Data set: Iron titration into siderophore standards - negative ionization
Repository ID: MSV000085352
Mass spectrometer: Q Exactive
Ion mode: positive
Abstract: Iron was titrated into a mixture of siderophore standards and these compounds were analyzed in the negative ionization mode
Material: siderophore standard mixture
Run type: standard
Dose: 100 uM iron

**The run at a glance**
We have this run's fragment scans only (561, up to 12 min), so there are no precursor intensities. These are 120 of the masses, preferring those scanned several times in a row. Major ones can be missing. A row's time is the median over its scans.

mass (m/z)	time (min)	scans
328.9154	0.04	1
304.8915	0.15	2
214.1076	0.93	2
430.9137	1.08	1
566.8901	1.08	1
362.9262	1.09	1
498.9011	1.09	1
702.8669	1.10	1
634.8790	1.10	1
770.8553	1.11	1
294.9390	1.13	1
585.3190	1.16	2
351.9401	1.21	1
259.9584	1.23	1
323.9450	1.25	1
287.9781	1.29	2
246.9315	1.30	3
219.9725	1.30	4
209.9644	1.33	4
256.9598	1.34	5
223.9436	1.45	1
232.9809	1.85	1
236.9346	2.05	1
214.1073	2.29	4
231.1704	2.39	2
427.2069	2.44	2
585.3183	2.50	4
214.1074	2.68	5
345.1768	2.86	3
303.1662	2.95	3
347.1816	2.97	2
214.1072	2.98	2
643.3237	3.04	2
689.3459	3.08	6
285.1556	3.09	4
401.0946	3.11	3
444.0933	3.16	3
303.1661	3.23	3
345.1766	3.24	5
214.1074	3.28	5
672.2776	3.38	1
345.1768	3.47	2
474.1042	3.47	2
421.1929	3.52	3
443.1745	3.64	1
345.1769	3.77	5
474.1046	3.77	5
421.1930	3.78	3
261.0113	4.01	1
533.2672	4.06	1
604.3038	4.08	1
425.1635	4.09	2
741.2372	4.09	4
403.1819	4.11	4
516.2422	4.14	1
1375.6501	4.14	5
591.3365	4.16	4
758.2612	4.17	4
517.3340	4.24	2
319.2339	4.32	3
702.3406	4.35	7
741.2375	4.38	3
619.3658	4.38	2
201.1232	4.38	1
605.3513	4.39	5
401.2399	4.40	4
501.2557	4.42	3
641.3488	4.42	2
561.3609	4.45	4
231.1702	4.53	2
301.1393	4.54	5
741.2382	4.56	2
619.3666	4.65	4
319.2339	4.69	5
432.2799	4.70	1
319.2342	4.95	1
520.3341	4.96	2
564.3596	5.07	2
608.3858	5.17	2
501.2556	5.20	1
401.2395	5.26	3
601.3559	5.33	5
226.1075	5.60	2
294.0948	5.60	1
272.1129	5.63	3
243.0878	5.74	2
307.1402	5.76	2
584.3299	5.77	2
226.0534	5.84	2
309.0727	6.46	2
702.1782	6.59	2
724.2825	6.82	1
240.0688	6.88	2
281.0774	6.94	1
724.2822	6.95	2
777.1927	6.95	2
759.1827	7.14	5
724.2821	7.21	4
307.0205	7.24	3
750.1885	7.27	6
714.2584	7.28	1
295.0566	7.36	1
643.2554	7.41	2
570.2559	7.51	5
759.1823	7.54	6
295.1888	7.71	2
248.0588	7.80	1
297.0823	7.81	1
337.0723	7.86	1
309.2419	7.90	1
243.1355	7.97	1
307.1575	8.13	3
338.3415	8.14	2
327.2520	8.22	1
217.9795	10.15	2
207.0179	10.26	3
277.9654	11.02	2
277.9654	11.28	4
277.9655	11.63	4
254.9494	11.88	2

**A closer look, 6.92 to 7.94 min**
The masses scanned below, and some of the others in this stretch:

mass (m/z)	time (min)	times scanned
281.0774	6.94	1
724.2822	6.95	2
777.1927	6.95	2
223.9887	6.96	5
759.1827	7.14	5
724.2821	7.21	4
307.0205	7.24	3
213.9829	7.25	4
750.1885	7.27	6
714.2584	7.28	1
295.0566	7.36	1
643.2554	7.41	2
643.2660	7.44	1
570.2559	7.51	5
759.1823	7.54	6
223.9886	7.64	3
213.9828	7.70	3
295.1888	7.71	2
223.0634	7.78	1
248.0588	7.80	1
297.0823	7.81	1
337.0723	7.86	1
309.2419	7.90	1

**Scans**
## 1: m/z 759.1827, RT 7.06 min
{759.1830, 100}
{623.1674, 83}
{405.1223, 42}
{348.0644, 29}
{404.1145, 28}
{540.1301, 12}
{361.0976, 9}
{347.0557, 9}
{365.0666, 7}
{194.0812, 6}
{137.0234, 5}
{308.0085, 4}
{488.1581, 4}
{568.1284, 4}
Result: Formula C22H39N4O23P ([M+H]+), rings plus double bonds: 6. No structure assigned.
Peak assignments:
- 194.0812: C10H12NO3+
- 348.0644: C16H15NO6P+
- 361.0976: C11H21O13+
- 404.1145: C11H22N3O13+
- 405.1223: C19H22N2O6P+
- 488.1581: C12H30N3O17+
- 759.1830: C22H40N4O23P+ (precursor)

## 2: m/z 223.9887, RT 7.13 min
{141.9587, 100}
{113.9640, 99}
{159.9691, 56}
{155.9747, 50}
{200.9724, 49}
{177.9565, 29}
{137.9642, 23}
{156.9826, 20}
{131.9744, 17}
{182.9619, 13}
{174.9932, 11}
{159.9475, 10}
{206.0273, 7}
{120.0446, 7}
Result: Likely inorganic or metal-containing ion.

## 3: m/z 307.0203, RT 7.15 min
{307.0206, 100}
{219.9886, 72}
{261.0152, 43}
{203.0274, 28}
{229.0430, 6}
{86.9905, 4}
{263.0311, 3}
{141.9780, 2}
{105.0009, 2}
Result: [M+H]+ of C13H10N2O3S2; best candidate, uncertain: O=C(O)C1CSC(c2csc(-c3ccccc3O)n2)=N1.
Ranked candidates for C13H10N2O3S2 [M+H]+:
- O=C(O)C1CSC(c2csc(-c3ccccc3O)n2)=N1, p=0.55
- C=COc1ccc2nc(C3=NC(C(=O)O)CS3)sc2c1, p=0.06
- O=C(O)C1CSC(C=Cc2nc3ccc(O)cc3s2)=N1, p=0.03
- something else, p=0.36
Peak assignments:
- 86.9905: C3H3OS+
- 203.0274: C10H7N2OS+
- 219.9886: C10H6NOS2+
- 229.0430: C12H9N2OS+
- 261.0152: C12H9N2OS2+
- 263.0311: C12H11N2OS2+
- 307.0206: C13H11N2O3S2+ (precursor)

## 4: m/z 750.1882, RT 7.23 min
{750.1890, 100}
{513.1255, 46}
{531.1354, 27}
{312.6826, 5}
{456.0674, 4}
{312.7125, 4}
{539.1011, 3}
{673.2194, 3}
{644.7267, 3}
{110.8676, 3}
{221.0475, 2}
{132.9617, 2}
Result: No confident match or formula.

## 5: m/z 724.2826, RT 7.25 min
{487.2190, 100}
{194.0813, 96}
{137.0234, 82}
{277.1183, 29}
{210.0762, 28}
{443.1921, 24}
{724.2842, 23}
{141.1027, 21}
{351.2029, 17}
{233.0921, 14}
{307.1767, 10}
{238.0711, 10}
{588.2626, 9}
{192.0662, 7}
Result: Ion formula probably C35H42N5O12+.
Peak assignments:
- 137.0234: C7H5O3+
- 141.1027: C7H13N2O+
- 192.0662: C10H10NO3+
- 194.0813: C10H12NO3+
- 210.0762: C10H12NO4+
- 233.0921: C12H13N2O3+
- 238.0711: C11H12NO5+
- 277.1183: C14H17N2O4+
- 724.2842: C35H42N5O12+ (precursor)

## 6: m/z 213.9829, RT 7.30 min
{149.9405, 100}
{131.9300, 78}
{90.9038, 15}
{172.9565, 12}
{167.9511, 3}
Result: Likely inorganic or metal-containing ion.

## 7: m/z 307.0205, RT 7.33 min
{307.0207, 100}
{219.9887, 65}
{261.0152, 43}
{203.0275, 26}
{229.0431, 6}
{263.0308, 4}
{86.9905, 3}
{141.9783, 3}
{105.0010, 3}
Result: [M+H]+ of C13H10N2O3S2; best candidate, uncertain: O=C(O)C1CSC(c2csc(-c3ccccc3O)n2)=N1. Class: Carboxylic acids and derivatives.
Ranked candidates for C13H10N2O3S2 [M+H]+:
- O=C(O)C1CSC(c2csc(-c3ccccc3O)n2)=N1, p=0.55
- C=COc1ccc2nc(C3=NC(C(=O)O)CS3)sc2c1, p=0.06
- O=C(O)C1CSC(C=Cc2nc3ccc(O)cc3s2)=N1, p=0.03
- something else, p=0.36
Peak assignments:
- 86.9905: C3H3OS+
- 141.9783: C5H4NS2+
- 203.0275: C10H7N2OS+
- 219.9887: C10H6NOS2+
- 229.0431: C12H9N2OS+
- 261.0152: C12H9N2OS2+
- 263.0308: C12H11N2OS2+
- 307.0207: C13H11N2O3S2+ (precursor)

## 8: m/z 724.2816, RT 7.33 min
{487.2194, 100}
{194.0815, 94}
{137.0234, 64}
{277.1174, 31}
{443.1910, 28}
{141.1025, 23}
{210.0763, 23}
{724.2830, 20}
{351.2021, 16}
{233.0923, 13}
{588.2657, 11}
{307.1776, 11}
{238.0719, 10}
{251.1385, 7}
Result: Ion formula probably C35H42N5O12+.
Peak assignments:
- 137.0234: C7H5O3+
- 141.1025: C7H13N2O+
- 194.0815: C10H12NO3+
- 210.0763: C10H12NO4+
- 233.0923: C12H13N2O3+
- 251.1385: C13H19N2O3+
- 277.1174: C12H15N5O3+•
- 307.1776: C15H23N4O3+
- 443.1910: C21H31O10+
- 588.2657: C28H38N5O9+
- 724.2830: C35H42N5O12+ (precursor)

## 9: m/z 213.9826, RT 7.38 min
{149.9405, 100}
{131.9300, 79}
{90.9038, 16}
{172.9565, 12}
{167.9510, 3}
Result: Likely inorganic or metal-containing ion.

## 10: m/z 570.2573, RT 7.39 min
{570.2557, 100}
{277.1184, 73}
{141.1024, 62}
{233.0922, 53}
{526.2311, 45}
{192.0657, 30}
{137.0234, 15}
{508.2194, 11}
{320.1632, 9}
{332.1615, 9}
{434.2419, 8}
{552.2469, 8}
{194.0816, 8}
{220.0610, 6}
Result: Ion formula C28H36N5O8+; adduct and structure open.
Peak assignments:
- 137.0234: C7H5O3+
- 141.1024: C7H13N2O+
- 192.0657: C10H10NO3+
- 194.0816: C10H12NO3+
- 220.0610: C11H10NO4+
- 233.0922: C12H13N2O3+
- 277.1184: C14H17N2O4+
- 332.1615: C17H22N3O4+
- 508.2194: C26H30N5O6+
- 526.2311: C26H32N5O7+
- 552.2469: C28H34N5O7+
- 570.2557: C28H36N5O8+ (precursor)

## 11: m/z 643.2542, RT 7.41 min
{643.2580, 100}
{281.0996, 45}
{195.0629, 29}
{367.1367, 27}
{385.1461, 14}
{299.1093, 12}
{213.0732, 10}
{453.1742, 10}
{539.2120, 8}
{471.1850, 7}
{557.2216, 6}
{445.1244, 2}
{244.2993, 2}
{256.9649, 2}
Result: Likely CC(O)CC(=O)OC(C)CC(=O)OC(C)CC(=O)OC(C)CC(=O)OC(C)CC(=O)OC(C)CC(=O)OC(C)CC(=O)O (C28H44O15, [M+Na]+).
Ranked candidates for C28H44O15 [M+Na]+:
- CC(O)CC(=O)OC(C)CC(=O)OC(C)CC(=O)OC(C)CC(=O)OC(C)CC(=O)OC(C)CC(=O)OC(C)CC(=O)O, p=0.80
- something else, p=0.20
Peak assignments:
- 195.0629: C8H12NaO4+
- 213.0732: C8H14NaO5+
- 281.0996: C12H18NaO6+
- 299.1093: C12H20NaO7+
- 367.1367: C16H24NaO8+
- 385.1461: C16H26NaO9+
- 643.2580: C28H44NaO15+ (precursor)

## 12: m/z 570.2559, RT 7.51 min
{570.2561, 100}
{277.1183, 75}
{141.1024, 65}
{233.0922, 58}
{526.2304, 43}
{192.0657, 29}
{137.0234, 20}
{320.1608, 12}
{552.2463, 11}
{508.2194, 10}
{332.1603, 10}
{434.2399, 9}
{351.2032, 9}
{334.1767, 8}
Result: Ion formula C28H36N5O8+; adduct and structure open.
Peak assignments:
- 137.0234: C7H5O3+
- 141.1024: C7H13N2O+
- 192.0657: C10H10NO3+
- 233.0922: C12H13N2O3+
- 277.1183: C14H17N2O4+
- 320.1608: C16H22N3O4+
- 332.1603: C17H22N3O4+
- 334.1767: C17H24N3O4+
- 434.2399: C21H32N5O5+
- 508.2194: C26H30N5O6+
- 526.2304: C26H32N5O7+
- 552.2463: C28H34N5O7+
- 570.2561: C28H36N5O8+ (precursor)

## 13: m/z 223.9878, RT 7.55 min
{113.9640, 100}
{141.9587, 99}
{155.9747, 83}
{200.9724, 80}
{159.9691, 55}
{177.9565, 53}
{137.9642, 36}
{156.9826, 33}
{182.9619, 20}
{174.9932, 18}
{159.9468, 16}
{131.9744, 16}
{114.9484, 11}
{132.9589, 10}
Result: Likely inorganic or metal-containing ion.

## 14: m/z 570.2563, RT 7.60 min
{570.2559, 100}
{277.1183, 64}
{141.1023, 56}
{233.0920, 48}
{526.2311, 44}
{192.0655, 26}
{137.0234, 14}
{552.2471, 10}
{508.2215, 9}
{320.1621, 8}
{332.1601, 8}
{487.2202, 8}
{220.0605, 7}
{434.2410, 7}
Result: Ion formula C28H36N5O8+; adduct and structure open.
Peak assignments:
- 137.0234: C7H5O3+
- 141.1023: C7H13N2O+
- 192.0655: C10H10NO3+
- 220.0605: C11H10NO4+
- 233.0920: C12H13N2O3+
- 277.1183: C14H17N2O4+
- 332.1601: C17H22N3O4+
- 434.2410: C21H32N5O5+
- 487.2202: C24H31N4O7+
- 526.2311: C26H32N5O7+
- 552.2471: C28H34N5O7+
- 570.2559: C28H36N5O8+ (precursor)

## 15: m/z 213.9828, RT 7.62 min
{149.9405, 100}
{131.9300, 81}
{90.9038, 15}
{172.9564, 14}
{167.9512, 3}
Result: Likely inorganic or metal-containing ion.

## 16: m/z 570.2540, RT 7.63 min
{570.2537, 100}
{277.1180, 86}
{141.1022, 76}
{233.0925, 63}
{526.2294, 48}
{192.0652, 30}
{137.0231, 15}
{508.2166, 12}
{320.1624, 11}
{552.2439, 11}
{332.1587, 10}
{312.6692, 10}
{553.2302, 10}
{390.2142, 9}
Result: Ion formula C28H36N5O8+; adduct and structure open.
Peak assignments:
- 137.0231: C7H5O3+
- 141.1022: C7H13N2O+
- 192.0652: C10H10NO3+
- 233.0925: C12H13N2O3+
- 277.1180: C14H17N2O4+
- 332.1587: C14H24N2O7+•
- 526.2294: C26H32N5O7+
- 552.2439: C28H34N5O7+
- 553.2302: C28H33N4O8+
- 570.2537: C28H36N5O8+ (precursor)

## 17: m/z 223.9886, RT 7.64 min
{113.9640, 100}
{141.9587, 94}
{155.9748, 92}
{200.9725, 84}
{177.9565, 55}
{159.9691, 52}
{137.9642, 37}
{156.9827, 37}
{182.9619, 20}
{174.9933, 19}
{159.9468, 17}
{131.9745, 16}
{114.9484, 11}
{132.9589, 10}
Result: Likely inorganic or metal-containing ion.

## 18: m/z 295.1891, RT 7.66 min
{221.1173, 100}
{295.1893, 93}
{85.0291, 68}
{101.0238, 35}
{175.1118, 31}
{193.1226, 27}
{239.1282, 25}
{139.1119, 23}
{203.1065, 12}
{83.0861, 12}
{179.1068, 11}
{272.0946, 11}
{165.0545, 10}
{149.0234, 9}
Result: Likely formula C17H26O4 ([M+H]+, ion C17H27O4+).
Peak assignments:
- 83.0861: C6H11+
- 85.0291: C4H5O2+
- 101.0238: C4H5O3+
- 139.1119: C9H15O+
- 149.0234: C8H5O3+
- 165.0545: C9H9O3+
- 175.1118: C12H15O+
- 179.1068: C11H15O2+
- 193.1226: C12H17O2+
- 221.1173: C13H17O3+
- 239.1282: C13H19O4+
- 295.1893: C17H27O4+ (precursor)

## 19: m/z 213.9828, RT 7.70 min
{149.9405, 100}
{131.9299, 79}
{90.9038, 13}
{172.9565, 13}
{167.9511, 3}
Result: Likely inorganic or metal-containing ion.

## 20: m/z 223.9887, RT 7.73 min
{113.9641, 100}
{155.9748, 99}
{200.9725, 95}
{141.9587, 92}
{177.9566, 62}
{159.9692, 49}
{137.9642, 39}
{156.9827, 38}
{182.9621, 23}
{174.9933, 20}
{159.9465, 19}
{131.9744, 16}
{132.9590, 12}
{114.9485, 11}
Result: Likely inorganic or metal-containing ion.

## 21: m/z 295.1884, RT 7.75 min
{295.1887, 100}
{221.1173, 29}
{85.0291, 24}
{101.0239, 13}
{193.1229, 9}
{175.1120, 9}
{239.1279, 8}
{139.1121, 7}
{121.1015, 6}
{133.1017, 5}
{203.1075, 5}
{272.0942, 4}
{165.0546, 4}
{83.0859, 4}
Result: Ion formula probably C15H28NaO4+. Another ion of the same compound would help confirm this.
Peak assignments:
- 83.0859: C6H11+
- 85.0291: C4H5O2+
- 101.0239: C4H5O3+
- 121.1015: C9H13+
- 133.1017: C10H13+
- 139.1121: C9H15O+
- 175.1120: C12H15O+
- 193.1229: C12H17O2+
- 295.1887: C15H28NaO4+ (precursor)

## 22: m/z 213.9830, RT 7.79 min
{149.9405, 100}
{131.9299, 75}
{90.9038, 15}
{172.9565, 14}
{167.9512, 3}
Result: Likely inorganic or metal-containing ion.

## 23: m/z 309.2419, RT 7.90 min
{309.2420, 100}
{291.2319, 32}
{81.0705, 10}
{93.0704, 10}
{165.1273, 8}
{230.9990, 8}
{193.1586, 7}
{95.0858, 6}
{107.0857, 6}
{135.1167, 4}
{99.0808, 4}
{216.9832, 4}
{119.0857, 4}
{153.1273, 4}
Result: Ion formula C19H33O3+; adduct and structure open.
Peak assignments:
- 81.0705: C6H9+
- 93.0704: C7H9+
- 95.0858: C7H11+
- 99.0808: C6H11O+
- 107.0857: C8H11+
- 119.0857: C9H11+
- 135.1167: C10H15+
- 153.1273: C10H17O+
- 165.1273: C11H17O+
- 193.1586: C13H21O+
- 291.2319: C19H31O2+
- 309.2420: C19H33O3+ (precursor)

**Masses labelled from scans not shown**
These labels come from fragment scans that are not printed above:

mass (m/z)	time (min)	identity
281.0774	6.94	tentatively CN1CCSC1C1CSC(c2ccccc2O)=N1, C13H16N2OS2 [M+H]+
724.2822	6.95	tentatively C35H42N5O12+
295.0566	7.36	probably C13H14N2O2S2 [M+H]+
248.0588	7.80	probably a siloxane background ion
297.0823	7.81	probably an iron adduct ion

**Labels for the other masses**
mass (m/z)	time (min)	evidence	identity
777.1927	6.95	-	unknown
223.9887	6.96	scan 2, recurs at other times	probably an inorganic or metal-containing ion (perhaps background, or a peak's tail)
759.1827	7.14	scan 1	probably C22H39N4O23P [M+H]+
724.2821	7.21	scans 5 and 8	tentatively C35H42N5O12+
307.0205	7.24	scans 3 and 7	tentatively O=C(O)C1CSC(c2csc(-c3ccccc3O)n2)=N1, C13H10N2O3S2 [M+H]+
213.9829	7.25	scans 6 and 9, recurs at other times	probably an inorganic or metal-containing ion (perhaps background, or a peak's tail)
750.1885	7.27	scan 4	unknown
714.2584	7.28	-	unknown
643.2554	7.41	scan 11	likely CC(O)CC(=O)OC(C)CC(=O)OC(C)CC(=O)OC(C)CC(=O)OC(C)CC(=O)OC(C)CC(=O)OC(C)CC(=O)O, C28H44O15 [M+Na]+, usually a lab contaminant
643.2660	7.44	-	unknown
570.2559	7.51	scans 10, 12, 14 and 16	C28H36N5O8+
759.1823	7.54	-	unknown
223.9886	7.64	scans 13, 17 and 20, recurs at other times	probably an inorganic or metal-containing ion (perhaps background, or a peak's tail)
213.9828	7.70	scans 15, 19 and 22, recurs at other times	probably an inorganic or metal-containing ion (perhaps background, or a peak's tail)
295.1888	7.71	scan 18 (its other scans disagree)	probably C17H26O4 [M+H]+
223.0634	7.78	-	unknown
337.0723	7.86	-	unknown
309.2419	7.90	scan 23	C19H33O3+